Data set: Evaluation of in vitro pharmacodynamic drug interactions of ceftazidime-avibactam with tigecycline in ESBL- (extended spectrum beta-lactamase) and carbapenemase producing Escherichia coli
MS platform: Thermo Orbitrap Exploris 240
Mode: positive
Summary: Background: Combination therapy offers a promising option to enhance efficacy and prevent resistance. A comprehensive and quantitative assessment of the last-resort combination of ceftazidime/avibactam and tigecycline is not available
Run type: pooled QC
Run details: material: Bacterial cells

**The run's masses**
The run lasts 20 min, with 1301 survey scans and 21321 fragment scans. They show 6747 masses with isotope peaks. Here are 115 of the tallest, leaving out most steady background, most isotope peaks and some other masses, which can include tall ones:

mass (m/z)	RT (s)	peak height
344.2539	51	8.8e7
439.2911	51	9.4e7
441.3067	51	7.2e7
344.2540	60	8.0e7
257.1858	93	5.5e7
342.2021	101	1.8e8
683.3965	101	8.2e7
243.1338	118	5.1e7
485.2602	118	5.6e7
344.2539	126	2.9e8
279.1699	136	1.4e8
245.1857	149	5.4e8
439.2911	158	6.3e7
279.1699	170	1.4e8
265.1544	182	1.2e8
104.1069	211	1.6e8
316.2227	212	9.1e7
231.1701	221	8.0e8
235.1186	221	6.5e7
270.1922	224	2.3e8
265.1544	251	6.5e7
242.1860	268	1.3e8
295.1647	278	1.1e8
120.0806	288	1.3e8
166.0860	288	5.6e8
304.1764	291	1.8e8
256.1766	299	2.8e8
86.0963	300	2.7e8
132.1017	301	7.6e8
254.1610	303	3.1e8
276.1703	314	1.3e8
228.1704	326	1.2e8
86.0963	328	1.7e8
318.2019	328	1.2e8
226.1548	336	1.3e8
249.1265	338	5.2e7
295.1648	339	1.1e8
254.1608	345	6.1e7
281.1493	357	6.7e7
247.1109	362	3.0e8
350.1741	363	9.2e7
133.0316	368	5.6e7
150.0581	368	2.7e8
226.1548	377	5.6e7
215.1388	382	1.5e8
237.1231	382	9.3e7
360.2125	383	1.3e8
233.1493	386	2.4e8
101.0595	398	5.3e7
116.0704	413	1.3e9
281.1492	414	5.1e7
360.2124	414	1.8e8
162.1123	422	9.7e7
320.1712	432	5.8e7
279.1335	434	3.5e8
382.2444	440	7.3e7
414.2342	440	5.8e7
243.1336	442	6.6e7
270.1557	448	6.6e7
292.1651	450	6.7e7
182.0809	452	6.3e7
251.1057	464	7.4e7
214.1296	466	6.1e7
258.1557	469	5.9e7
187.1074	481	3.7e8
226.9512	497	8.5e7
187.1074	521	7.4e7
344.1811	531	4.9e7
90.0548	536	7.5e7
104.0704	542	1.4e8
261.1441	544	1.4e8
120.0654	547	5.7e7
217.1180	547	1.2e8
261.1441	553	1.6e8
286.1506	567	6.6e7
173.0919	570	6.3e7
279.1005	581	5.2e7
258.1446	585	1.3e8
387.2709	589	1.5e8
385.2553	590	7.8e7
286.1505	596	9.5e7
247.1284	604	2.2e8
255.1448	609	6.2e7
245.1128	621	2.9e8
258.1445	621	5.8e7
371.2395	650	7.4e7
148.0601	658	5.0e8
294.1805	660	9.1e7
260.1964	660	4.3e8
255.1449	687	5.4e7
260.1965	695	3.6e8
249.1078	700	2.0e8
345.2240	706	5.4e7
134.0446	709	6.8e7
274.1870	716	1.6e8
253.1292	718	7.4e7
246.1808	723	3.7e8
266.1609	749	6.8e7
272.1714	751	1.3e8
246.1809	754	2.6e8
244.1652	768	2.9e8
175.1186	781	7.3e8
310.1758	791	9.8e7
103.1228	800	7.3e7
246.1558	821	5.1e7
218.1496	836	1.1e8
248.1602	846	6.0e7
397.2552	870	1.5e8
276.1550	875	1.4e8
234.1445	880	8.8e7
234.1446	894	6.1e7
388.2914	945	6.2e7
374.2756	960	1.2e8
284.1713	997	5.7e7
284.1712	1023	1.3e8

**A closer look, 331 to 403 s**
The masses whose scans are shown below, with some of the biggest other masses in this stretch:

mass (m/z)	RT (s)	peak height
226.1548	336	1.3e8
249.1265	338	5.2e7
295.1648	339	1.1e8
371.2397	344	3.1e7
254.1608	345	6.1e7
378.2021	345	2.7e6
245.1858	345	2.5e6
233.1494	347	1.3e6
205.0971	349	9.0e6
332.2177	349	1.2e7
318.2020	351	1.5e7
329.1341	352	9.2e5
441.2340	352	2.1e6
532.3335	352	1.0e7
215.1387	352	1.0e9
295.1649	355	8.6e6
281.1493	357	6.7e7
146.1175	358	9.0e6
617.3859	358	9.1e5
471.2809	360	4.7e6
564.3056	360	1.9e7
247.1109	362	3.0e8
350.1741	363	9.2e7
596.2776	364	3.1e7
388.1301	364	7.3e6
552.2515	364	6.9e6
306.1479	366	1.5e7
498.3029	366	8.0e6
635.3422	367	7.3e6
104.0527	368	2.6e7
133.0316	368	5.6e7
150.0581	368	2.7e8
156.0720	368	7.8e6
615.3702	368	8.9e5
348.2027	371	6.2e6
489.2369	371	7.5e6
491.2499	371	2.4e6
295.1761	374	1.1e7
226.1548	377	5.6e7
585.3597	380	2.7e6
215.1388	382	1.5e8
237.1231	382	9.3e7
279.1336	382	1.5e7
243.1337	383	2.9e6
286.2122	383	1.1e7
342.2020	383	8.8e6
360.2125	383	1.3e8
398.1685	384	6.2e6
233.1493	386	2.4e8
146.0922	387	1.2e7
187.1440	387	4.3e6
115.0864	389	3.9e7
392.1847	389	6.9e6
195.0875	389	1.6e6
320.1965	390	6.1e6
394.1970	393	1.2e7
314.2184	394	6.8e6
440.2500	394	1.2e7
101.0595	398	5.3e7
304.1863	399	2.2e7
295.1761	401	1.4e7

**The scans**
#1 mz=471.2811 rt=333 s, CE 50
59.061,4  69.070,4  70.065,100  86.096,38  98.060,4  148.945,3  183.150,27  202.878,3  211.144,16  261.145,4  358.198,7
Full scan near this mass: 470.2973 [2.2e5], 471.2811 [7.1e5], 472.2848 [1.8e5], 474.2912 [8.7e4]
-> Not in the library, but it fragments like diprotin A (CCC(C)C(N)C(=O)N1CCCC1C(=O)NC(C(=O)O)C(C)CC) offset by +129.0426 = +C5H7NO3. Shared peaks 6, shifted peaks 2. Ion C22H39N4O7+, neutral C22H38N4O7. The link is tentative.
Peak formulas, by exact mass: m/z 69.070 C5H9+; m/z 70.065 C4H8N+; m/z 86.096 C5H12N+; m/z 98.060 C5H8NO+; m/z 183.150 C10H19N2O+; m/z 211.144 C11H19N2O2+; m/z 261.145 C11H21N2O5+; m/z 358.198 C16H28N3O6+

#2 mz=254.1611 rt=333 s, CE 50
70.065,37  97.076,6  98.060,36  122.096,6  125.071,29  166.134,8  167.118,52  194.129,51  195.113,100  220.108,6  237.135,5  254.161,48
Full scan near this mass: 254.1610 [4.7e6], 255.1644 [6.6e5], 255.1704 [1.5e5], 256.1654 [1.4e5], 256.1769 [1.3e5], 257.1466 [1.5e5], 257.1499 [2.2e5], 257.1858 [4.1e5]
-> Ion formula C11H20N5O2+; adduct and structure open. Likely class: Carboxylic acids and derivatives.
Peak formulas, by exact mass: m/z 70.065 C4H8N+; m/z 97.076 C5H9N2+; m/z 98.060 C5H8NO+; m/z 122.096 C8H12N+; m/z 125.071 C6H9N2O+; m/z 166.134 C9H16N3+ loss of C2H4N2O2; m/z 167.118 C9H15N2O+ loss of C2H5N3O; m/z 194.129 C10H16N3O+ loss of CH4N2O; m/z 195.113 C10H15N2O2+ loss of CH5N3; m/z 237.135 C11H17N4O2+ loss of NH3; m/z 254.161 C11H20N5O2+ precursor

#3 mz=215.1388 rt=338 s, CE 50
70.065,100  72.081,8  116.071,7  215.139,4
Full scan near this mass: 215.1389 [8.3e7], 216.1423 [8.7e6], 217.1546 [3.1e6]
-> Likely H-Pro-Val-OH, CC(C)C(NC(=O)C1CCCN1)C(=O)O or a close isomer (C10H18N2O3, [M+H]+). Likely class: Carboxylic acids and derivatives.
Peak formulas, by exact mass: m/z 70.065 C4H8N+; m/z 72.081 C4H10N+; m/z 116.071 C5H10NO2+ loss of C5H9NO; m/z 215.139 C10H19N2O3+ precursor

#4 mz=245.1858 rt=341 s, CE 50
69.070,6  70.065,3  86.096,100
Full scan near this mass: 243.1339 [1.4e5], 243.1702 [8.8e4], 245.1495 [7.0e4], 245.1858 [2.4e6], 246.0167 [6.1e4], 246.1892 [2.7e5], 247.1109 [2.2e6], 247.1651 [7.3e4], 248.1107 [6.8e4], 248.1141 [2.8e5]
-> [M+H]+ of C12H24N2O3; a weak lead is H-Leu-Ile-OH, CCC(C)C(NC(=O)C(N)CC(C)C)C(=O)O or something close to it. Likely class: Carboxylic acids and derivatives.
Peak formulas, by exact mass: m/z 69.070 C5H9+; m/z 86.096 C5H12N+

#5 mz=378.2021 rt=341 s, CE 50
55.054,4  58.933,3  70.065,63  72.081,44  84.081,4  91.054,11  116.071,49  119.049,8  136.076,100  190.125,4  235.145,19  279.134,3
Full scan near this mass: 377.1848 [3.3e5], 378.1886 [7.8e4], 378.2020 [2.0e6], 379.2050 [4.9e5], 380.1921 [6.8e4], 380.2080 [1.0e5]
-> Ion C19H28N3O5+, likely [M+H]+ of C19H27N3O5; structure open. Likely class: Carboxylic acids and derivatives.
Peak formulas, by exact mass: m/z 70.065 C4H8N+; m/z 72.081 C4H10N+; m/z 84.081 C5H10N+; m/z 91.054 C7H7+; m/z 116.071 C5H10NO2+; m/z 119.049 C8H7O+; m/z 136.076 C8H10NO+
Ranked candidates for C19H27N3O5 [M+H]+: 0.27 Val-Tyr-Pro, CC(C)C(N)C(=O)NC(Cc1ccc(O)cc1)C(=O)N1CCCC1C(=O)O; 0.20 Tyr-Val-Pro, CC(C)C(NC(=O)C(N)Cc1ccc(O)cc1)C(=O)N1CCCC1C(=O)O; 0.53 other

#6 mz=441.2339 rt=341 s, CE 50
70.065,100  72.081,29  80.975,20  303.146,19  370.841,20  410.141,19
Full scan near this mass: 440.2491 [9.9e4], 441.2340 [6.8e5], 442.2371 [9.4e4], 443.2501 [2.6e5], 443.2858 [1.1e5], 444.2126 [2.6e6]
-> Ion C20H33N4O7+, likely [M+H]+ of C20H32N4O7; structure open. This scan alone may not settle the call.
Peak formulas, by exact mass: m/z 70.065 C4H8N+; m/z 72.081 C4H10N+; m/z 303.146 C17H21NO4+•

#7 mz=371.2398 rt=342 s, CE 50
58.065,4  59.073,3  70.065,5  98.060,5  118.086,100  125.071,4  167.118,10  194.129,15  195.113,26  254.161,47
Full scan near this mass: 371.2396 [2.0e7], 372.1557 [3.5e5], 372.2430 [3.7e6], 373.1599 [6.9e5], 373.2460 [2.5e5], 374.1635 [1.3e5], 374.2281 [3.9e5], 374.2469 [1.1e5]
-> Ranked ion formulas (unconfirmed): C16H31N6O4+, score 0.60. The first would be C16H30N6O4 as [M+H]+. If C16H31N6O4+: fragments: 254.161 C11H20N5O2+, 195.113 C10H15N2O2+, 194.129 C10H16N3O+, 167.118 C9H15N2O+, 125.071 C6H9N2O+, 118.086 C5H12NO2+, 98.060 C5H8NO+, 70.065 C4H8N+.

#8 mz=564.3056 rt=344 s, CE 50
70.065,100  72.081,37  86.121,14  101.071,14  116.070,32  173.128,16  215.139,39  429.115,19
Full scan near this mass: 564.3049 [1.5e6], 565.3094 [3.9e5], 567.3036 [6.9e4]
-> Small ions: 173.128 C8H17N2O2+, 116.070 C5H10NO2+, 101.071 C4H9N2O+, 72.081 C4H10N+, 70.065 C4H8N+. Often a marker: 70.065 (proline immonium); isomers are possible. Ranked ion formulas (unconfirmed): C32H42N3O6+, score 0.37.

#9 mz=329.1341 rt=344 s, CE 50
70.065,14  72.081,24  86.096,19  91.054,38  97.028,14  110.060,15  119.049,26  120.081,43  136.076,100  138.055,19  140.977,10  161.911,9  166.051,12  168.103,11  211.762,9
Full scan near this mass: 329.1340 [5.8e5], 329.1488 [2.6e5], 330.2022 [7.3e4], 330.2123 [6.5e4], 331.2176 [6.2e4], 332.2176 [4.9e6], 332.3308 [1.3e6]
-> Ranked ion formulas (unconfirmed): C14H21N2O7+, score 0.72. The first would be C14H20N2O7 as [M+H]+. If C14H21N2O7+: assigned ions: 168.103 C9H14NO2+, 166.051 C8H8NO3+, 138.055 C7H8NO2+, 136.076 C8H10NO+, 120.081 C8H10N+, 119.049 C8H7O+, 110.060 C6H8NO+, 97.028 C5H5O2+, 91.054 C7H7+, 86.096 C5H12N+, 72.081 C4H10N+, 70.065 C4H8N+.

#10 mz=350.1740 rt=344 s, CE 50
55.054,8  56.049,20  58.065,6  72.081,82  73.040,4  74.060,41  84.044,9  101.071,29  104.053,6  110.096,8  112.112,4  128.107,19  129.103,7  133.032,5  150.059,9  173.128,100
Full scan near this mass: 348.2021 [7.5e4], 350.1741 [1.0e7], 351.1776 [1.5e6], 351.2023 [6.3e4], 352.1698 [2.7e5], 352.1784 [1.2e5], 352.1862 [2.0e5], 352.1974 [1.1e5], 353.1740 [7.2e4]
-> [M+H]+ of C14H27N3O5S; a weak lead is Thr-Val-Met, CSCCC(NC(=O)C(NC(=O)C(N)C(C)O)C(C)C)C(=O)O or something close to it. Likely class: Carboxylic acids and derivatives.
Peak formulas, by exact mass: m/z 55.054 C4H7+; m/z 56.049 C3H6N+; m/z 58.065 C3H8N+; m/z 72.081 C4H10N+; m/z 74.060 C3H8NO+; m/z 84.044 C4H6NO+; m/z 101.071 C4H9N2O+; m/z 104.053 C4H10NS+; m/z 110.096 C7H12N+; m/z 112.112 C7H14N+; m/z 128.107 C7H14NO+; m/z 129.103 C6H13N2O+; m/z 133.032 C5H9O2S+; m/z 150.059 C5H12NO2S+; m/z 173.128 C8H17N2O2+

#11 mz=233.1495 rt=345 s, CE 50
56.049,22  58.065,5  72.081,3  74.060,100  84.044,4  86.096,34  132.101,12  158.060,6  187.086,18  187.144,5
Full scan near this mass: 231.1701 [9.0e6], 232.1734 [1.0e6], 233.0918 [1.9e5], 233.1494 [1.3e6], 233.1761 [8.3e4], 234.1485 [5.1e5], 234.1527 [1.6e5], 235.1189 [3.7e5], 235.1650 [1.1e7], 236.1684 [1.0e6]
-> Ion C10H21N2O4+, likely [M+H]+ of C10H20N2O4; structure open. Likely class: Carboxylic acids and derivatives.
Peak formulas, by exact mass: m/z 56.049 C3H6N+; m/z 58.065 C3H8N+; m/z 74.060 C3H8NO+; m/z 86.096 C5H12N+; m/z 132.101 C6H14NO2+; m/z 187.144 C9H19N2O2+ loss of CH2O2

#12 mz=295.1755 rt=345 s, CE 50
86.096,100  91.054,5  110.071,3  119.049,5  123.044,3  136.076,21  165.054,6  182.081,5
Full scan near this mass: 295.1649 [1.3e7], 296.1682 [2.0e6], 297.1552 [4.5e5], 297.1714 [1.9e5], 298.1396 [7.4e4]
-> Small ions: 136.076 C8H10NO+, 91.054 C7H7+, 86.096 C5H12N+. Often a marker: 136.076 (tyrosine immonium), 86.096 (leucine or isoleucine immonium); isomers are possible. Ranked ion formulas (unconfirmed): C14H23N4O3+, score 0.16. The spectrum may be mixed.

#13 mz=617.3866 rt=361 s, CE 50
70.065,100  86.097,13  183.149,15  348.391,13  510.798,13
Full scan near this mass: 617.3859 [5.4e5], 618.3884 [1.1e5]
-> Small ions: 70.065 C4H8N+. Often a marker: 70.065 (proline immonium); isomers are possible.

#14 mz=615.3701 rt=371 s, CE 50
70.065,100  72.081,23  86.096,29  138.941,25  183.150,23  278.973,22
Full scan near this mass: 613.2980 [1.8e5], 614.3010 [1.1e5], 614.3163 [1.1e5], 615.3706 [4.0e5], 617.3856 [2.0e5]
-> Ion formula C28H51N6O9+; adduct and structure open. This ion alone may not settle the call.
Peak formulas, by exact mass: m/z 70.065 C4H8N+; m/z 72.081 C4H10N+; m/z 86.096 C5H12N+

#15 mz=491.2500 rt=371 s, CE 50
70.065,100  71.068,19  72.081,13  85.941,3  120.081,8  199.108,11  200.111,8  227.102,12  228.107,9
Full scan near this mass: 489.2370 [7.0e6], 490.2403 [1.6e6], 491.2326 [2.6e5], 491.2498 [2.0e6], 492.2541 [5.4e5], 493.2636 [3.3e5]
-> Ion formula C24H35N4O7+; adduct and structure open. Likely class: Carboxylic acids and derivatives.
Peak formulas, by exact mass: m/z 70.065 C4H8N+; m/z 72.081 C4H10N+; m/z 120.081 C8H10N+; m/z 199.108 C9H15N2O3+; m/z 227.102 C10H15N2O4+; m/z 228.107 C7H18NO7+

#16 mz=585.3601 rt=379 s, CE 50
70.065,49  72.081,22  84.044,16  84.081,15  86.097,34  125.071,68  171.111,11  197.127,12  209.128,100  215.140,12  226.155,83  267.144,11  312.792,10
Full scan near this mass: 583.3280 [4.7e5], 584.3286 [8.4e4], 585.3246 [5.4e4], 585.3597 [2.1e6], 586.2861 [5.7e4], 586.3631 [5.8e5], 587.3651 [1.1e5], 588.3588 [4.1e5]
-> C27H49N6O8+ fits the precursor's mass; [M+H]+ of C27H48N6O8. Structure not assigned.
Peak formulas, by exact mass: m/z 70.065 C4H8N+; m/z 72.081 C4H10N+; m/z 84.044 C4H6NO+; m/z 84.081 C5H10N+; m/z 86.097 C5H12N+; m/z 125.071 C6H9N2O+; m/z 209.128 C11H17N2O2+; m/z 226.155 C11H20N3O2+; m/z 267.144 C11H23O7+

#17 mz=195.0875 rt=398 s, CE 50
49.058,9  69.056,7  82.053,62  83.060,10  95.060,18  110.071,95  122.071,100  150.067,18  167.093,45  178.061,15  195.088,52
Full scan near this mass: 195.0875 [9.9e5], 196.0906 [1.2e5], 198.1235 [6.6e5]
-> Ion formula C8H11N4O2+; adduct and structure open. Likely class: Carboxylic acids and derivatives. May be an in-source fragment.
Peak formulas, by exact mass: m/z 83.060 C4H7N2+; m/z 95.060 C5H7N2+; m/z 110.071 C5H8N3+ loss of C3H3NO2; m/z 122.071 C6H8N3+ loss of C2H3NO2; m/z 150.067 C7H8N3O+ loss of CH3NO; m/z 167.093 C7H11N4O+ loss of CO; m/z 178.061 C8H8N3O2+ loss of NH3; m/z 195.088 C8H11N4O2+ precursor

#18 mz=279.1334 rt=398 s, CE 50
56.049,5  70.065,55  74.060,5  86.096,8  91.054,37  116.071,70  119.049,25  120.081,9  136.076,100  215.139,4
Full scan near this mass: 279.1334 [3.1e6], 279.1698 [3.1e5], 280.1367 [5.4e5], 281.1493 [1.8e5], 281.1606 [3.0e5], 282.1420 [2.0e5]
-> [M+H]+, C14H18N2O4, NC(Cc1ccc(O)cc1)C(=O)N1CCCC1C(=O)O, tyrosyl-proline [level 2].
Peak formulas, by exact mass: m/z 70.065 C4H8N+ pyrrolinium (proline/pyrrolidine immonium); m/z 86.096 C5H12N+; m/z 91.054 C7H7+ benzyl/tropylium; m/z 116.071 C5H10NO2+ (*N1CCCC1C(=O)O); m/z 119.049 C8H7O+; m/z 120.081 C8H10N+ phenylalanine immonium; m/z 136.076 C8H10NO+ tyrosine immonium

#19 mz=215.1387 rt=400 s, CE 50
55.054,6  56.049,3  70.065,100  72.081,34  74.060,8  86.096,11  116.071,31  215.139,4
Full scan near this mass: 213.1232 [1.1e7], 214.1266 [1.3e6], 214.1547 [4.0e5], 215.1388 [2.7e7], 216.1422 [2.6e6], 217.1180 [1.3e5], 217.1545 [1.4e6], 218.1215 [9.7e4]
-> Putatively H-Pro-Val-OH (C10H18N2O3, [M+H]+): CC(C)C(NC(=O)C1CCCN1)C(=O)O. Belongs to Carboxylic acids and derivatives.
Peak formulas, by exact mass: m/z 55.054 C4H7+; m/z 70.065 C4H8N+ pyrrolinium (proline/pyrrolidine immonium); m/z 72.081 C4H10N+ valine immonium; m/z 74.060 C3H8NO+; m/z 86.096 C5H12N+; m/z 116.071 C5H10NO2+ (*NC(C(=O)O)C(C)C); m/z 215.139 C10H19N2O3+ precursor

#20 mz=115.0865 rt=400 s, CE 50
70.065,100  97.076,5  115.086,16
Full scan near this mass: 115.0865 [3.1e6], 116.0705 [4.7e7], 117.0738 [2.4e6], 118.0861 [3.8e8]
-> Ion formula C5H11N2O+; adduct and structure open. Likely class: Carboxylic acids and derivatives.
Peak formulas, by exact mass: m/z 70.065 C4H8N+ loss of CH3NO; m/z 97.076 C5H9N2+ loss of H2O; m/z 115.086 C5H11N2O+ precursor
Ranked candidates: 0.18 3-aminopiperidin-2-one, NC1CCCNC1=O as [M+H]+; 0.18 Ornithine, NCCCC(N)C(=O)O as [M+H-H2O]+; 0.07 prolinamide, NC(=O)C1CCCN1 as [M+H]+; 0.57 other

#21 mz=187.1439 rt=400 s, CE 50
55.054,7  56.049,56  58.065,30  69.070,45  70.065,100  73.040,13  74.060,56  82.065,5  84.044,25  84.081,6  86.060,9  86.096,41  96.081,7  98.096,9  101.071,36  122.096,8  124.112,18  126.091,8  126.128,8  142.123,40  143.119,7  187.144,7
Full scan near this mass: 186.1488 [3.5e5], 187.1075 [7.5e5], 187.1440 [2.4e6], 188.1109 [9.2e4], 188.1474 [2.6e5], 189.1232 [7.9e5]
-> Ion formula C9H19N2O2+; adduct and structure open. May be an in-source fragment.
Peak formulas, by exact mass: m/z 55.054 C4H7+; m/z 56.049 C3H6N+; m/z 58.065 C3H8N+; m/z 69.070 C5H9+; m/z 70.065 C4H8N+; m/z 73.040 C2H5N2O+; m/z 74.060 C3H8NO+; m/z 82.065 C5H8N+; m/z 84.044 C4H6NO+; m/z 84.081 C5H10N+; m/z 86.060 C4H8NO+; m/z 86.096 C5H12N+; m/z 96.081 C6H10N+ loss of C3H9NO2; m/z 98.096 C6H12N+ loss of C3H7NO2; m/z 101.071 C4H9N2O+ loss of C5H10O; m/z 122.096 C8H12N+; m/z 124.112 C8H14N+ loss of CH5NO2; m/z 126.091 C7H12NO+ loss of C2H7NO; m/z 126.128 C8H16N+ loss of CH3NO2; m/z 142.123 C8H16NO+ loss of CH3NO; m/z 143.119 C7H15N2O+ loss of C2H4O; m/z 187.144 C9H19N2O2+ precursor

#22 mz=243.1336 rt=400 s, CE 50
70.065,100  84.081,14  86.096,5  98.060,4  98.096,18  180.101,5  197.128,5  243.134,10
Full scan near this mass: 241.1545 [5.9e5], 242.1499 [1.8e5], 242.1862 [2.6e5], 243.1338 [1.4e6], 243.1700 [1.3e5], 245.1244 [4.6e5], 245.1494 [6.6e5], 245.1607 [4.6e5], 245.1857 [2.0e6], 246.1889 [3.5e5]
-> Ion C11H19N2O4+, likely [M+H]+ of C11H18N2O4; structure open. Likely class: Carboxylic acids and derivatives.
Peak formulas, by exact mass: m/z 70.065 C4H8N+; m/z 84.081 C5H10N+; m/z 86.096 C5H12N+; m/z 98.096 C6H12N+; m/z 180.101 C10H14NO2+ loss of CH5NO2; m/z 197.128 C10H17N2O2+ loss of CH2O2; m/z 243.134 C11H19N2O4+ precursor

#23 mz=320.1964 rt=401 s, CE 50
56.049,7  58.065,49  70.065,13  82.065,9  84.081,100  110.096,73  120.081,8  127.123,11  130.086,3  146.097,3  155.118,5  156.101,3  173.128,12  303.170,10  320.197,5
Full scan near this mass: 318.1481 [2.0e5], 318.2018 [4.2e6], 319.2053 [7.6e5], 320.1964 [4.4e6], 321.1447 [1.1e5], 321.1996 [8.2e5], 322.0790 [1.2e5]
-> Ion C17H26N3O3+, likely [M+H]+ of C17H25N3O3; structure open. Likely class: Carboxylic acids and derivatives.
Peak formulas, by exact mass: m/z 56.049 C3H6N+; m/z 58.065 C3H8N+; m/z 70.065 C4H8N+; m/z 82.065 C5H8N+; m/z 84.081 C5H10N+; m/z 110.096 C7H12N+; m/z 120.081 C8H10N+; m/z 127.123 C7H15N2+; m/z 155.118 C8H15N2O+; m/z 173.128 C8H17N2O2+; m/z 303.170 C17H23N2O3+ loss of NH3; m/z 320.197 C17H26N3O3+ precursor

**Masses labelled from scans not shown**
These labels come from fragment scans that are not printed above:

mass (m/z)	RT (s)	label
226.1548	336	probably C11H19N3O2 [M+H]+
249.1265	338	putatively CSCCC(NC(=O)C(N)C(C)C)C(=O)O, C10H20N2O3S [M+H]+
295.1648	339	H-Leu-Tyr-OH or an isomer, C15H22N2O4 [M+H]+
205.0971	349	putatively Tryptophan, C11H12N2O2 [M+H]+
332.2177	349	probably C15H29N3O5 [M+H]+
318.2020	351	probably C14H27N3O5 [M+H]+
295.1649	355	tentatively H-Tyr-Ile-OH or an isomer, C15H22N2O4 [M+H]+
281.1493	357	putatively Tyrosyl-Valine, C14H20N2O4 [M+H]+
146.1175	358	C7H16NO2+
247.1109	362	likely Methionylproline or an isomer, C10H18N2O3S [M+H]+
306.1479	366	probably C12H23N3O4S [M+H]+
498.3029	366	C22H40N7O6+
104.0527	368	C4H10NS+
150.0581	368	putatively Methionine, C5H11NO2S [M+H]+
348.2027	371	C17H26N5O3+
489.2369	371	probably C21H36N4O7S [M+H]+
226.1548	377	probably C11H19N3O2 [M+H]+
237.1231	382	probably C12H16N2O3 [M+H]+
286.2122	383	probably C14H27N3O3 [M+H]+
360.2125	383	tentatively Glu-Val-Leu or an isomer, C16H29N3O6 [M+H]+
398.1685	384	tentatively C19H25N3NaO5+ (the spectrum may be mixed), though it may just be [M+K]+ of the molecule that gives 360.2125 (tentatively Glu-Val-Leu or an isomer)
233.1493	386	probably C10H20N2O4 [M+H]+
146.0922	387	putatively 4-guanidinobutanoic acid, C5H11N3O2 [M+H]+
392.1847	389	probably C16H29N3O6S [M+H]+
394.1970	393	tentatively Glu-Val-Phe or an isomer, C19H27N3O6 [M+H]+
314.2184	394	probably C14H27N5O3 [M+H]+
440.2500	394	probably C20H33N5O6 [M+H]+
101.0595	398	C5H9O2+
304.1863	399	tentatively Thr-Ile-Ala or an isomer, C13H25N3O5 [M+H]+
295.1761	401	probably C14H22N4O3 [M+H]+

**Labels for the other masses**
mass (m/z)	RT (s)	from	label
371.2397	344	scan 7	no label
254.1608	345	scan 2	C11H20N5O2+
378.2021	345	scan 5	probably C19H27N3O5 [M+H]+
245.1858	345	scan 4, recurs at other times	tentatively H-Leu-Ile-OH or an isomer, C12H24N2O3 [M+H]+ (perhaps background, or a peak's tail)
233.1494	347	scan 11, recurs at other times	probably C10H20N2O4 [M+H]+ (perhaps background, or a peak's tail)
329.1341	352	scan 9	no label
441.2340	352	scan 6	probably C20H32N4O7 [M+H]+
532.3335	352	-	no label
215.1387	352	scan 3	likely H-Pro-Val-OH or an isomer, C10H18N2O3 [M+H]+
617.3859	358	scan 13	no label
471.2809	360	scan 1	C22H39N4O7+
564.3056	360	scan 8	no label
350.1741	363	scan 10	tentatively Thr-Val-Met or an isomer, C14H27N3O5S [M+H]+
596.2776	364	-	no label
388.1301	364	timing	probably [M+K]+ of the molecule that gives 350.1741 (tentatively Thr-Val-Met or an isomer)
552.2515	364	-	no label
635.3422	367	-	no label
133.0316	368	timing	probably [M+H-NH3]+ of the molecule that gives 150.0581 (putatively Methionine)
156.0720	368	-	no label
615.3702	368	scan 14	probably C28H51N6O9+
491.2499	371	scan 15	C24H35N4O7+
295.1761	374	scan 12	no label
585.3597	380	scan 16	probably C27H48N6O8 [M+H]+
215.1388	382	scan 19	putatively H-Pro-Val-OH, C10H18N2O3 [M+H]+
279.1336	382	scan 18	putatively tyrosyl-proline, C14H18N2O4 [M+H]+
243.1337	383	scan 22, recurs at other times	probably C11H18N2O4 [M+H]+ (perhaps background, or a peak's tail)
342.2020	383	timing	probably [M+H-H2O]+ of the molecule that gives 360.2125 (tentatively Glu-Val-Leu or an isomer)
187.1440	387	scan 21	C9H19N2O2+
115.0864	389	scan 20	C5H11N2O+
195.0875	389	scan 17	C8H11N4O2+
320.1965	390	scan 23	probably C17H25N3O3 [M+H]+

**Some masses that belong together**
- At 363 s, 2 masses probably come from one molecule, tentatively Thr-Val-Met or an isomer (C14H27N3O5S): 350.1741 [M+H]+ and 388.1301 [M+K]+.
- At 368 s, 2 masses probably come from one molecule, putatively Methionine (C5H11NO2S): 150.0581 [M+H]+ and 133.0316 [M+H-NH3]+.
- At 383 s, 2 masses probably come from one molecule, tentatively Glu-Val-Leu or an isomer (C16H29N3O6): 360.2125 [M+H]+ and 342.2020 [M+H-H2O]+.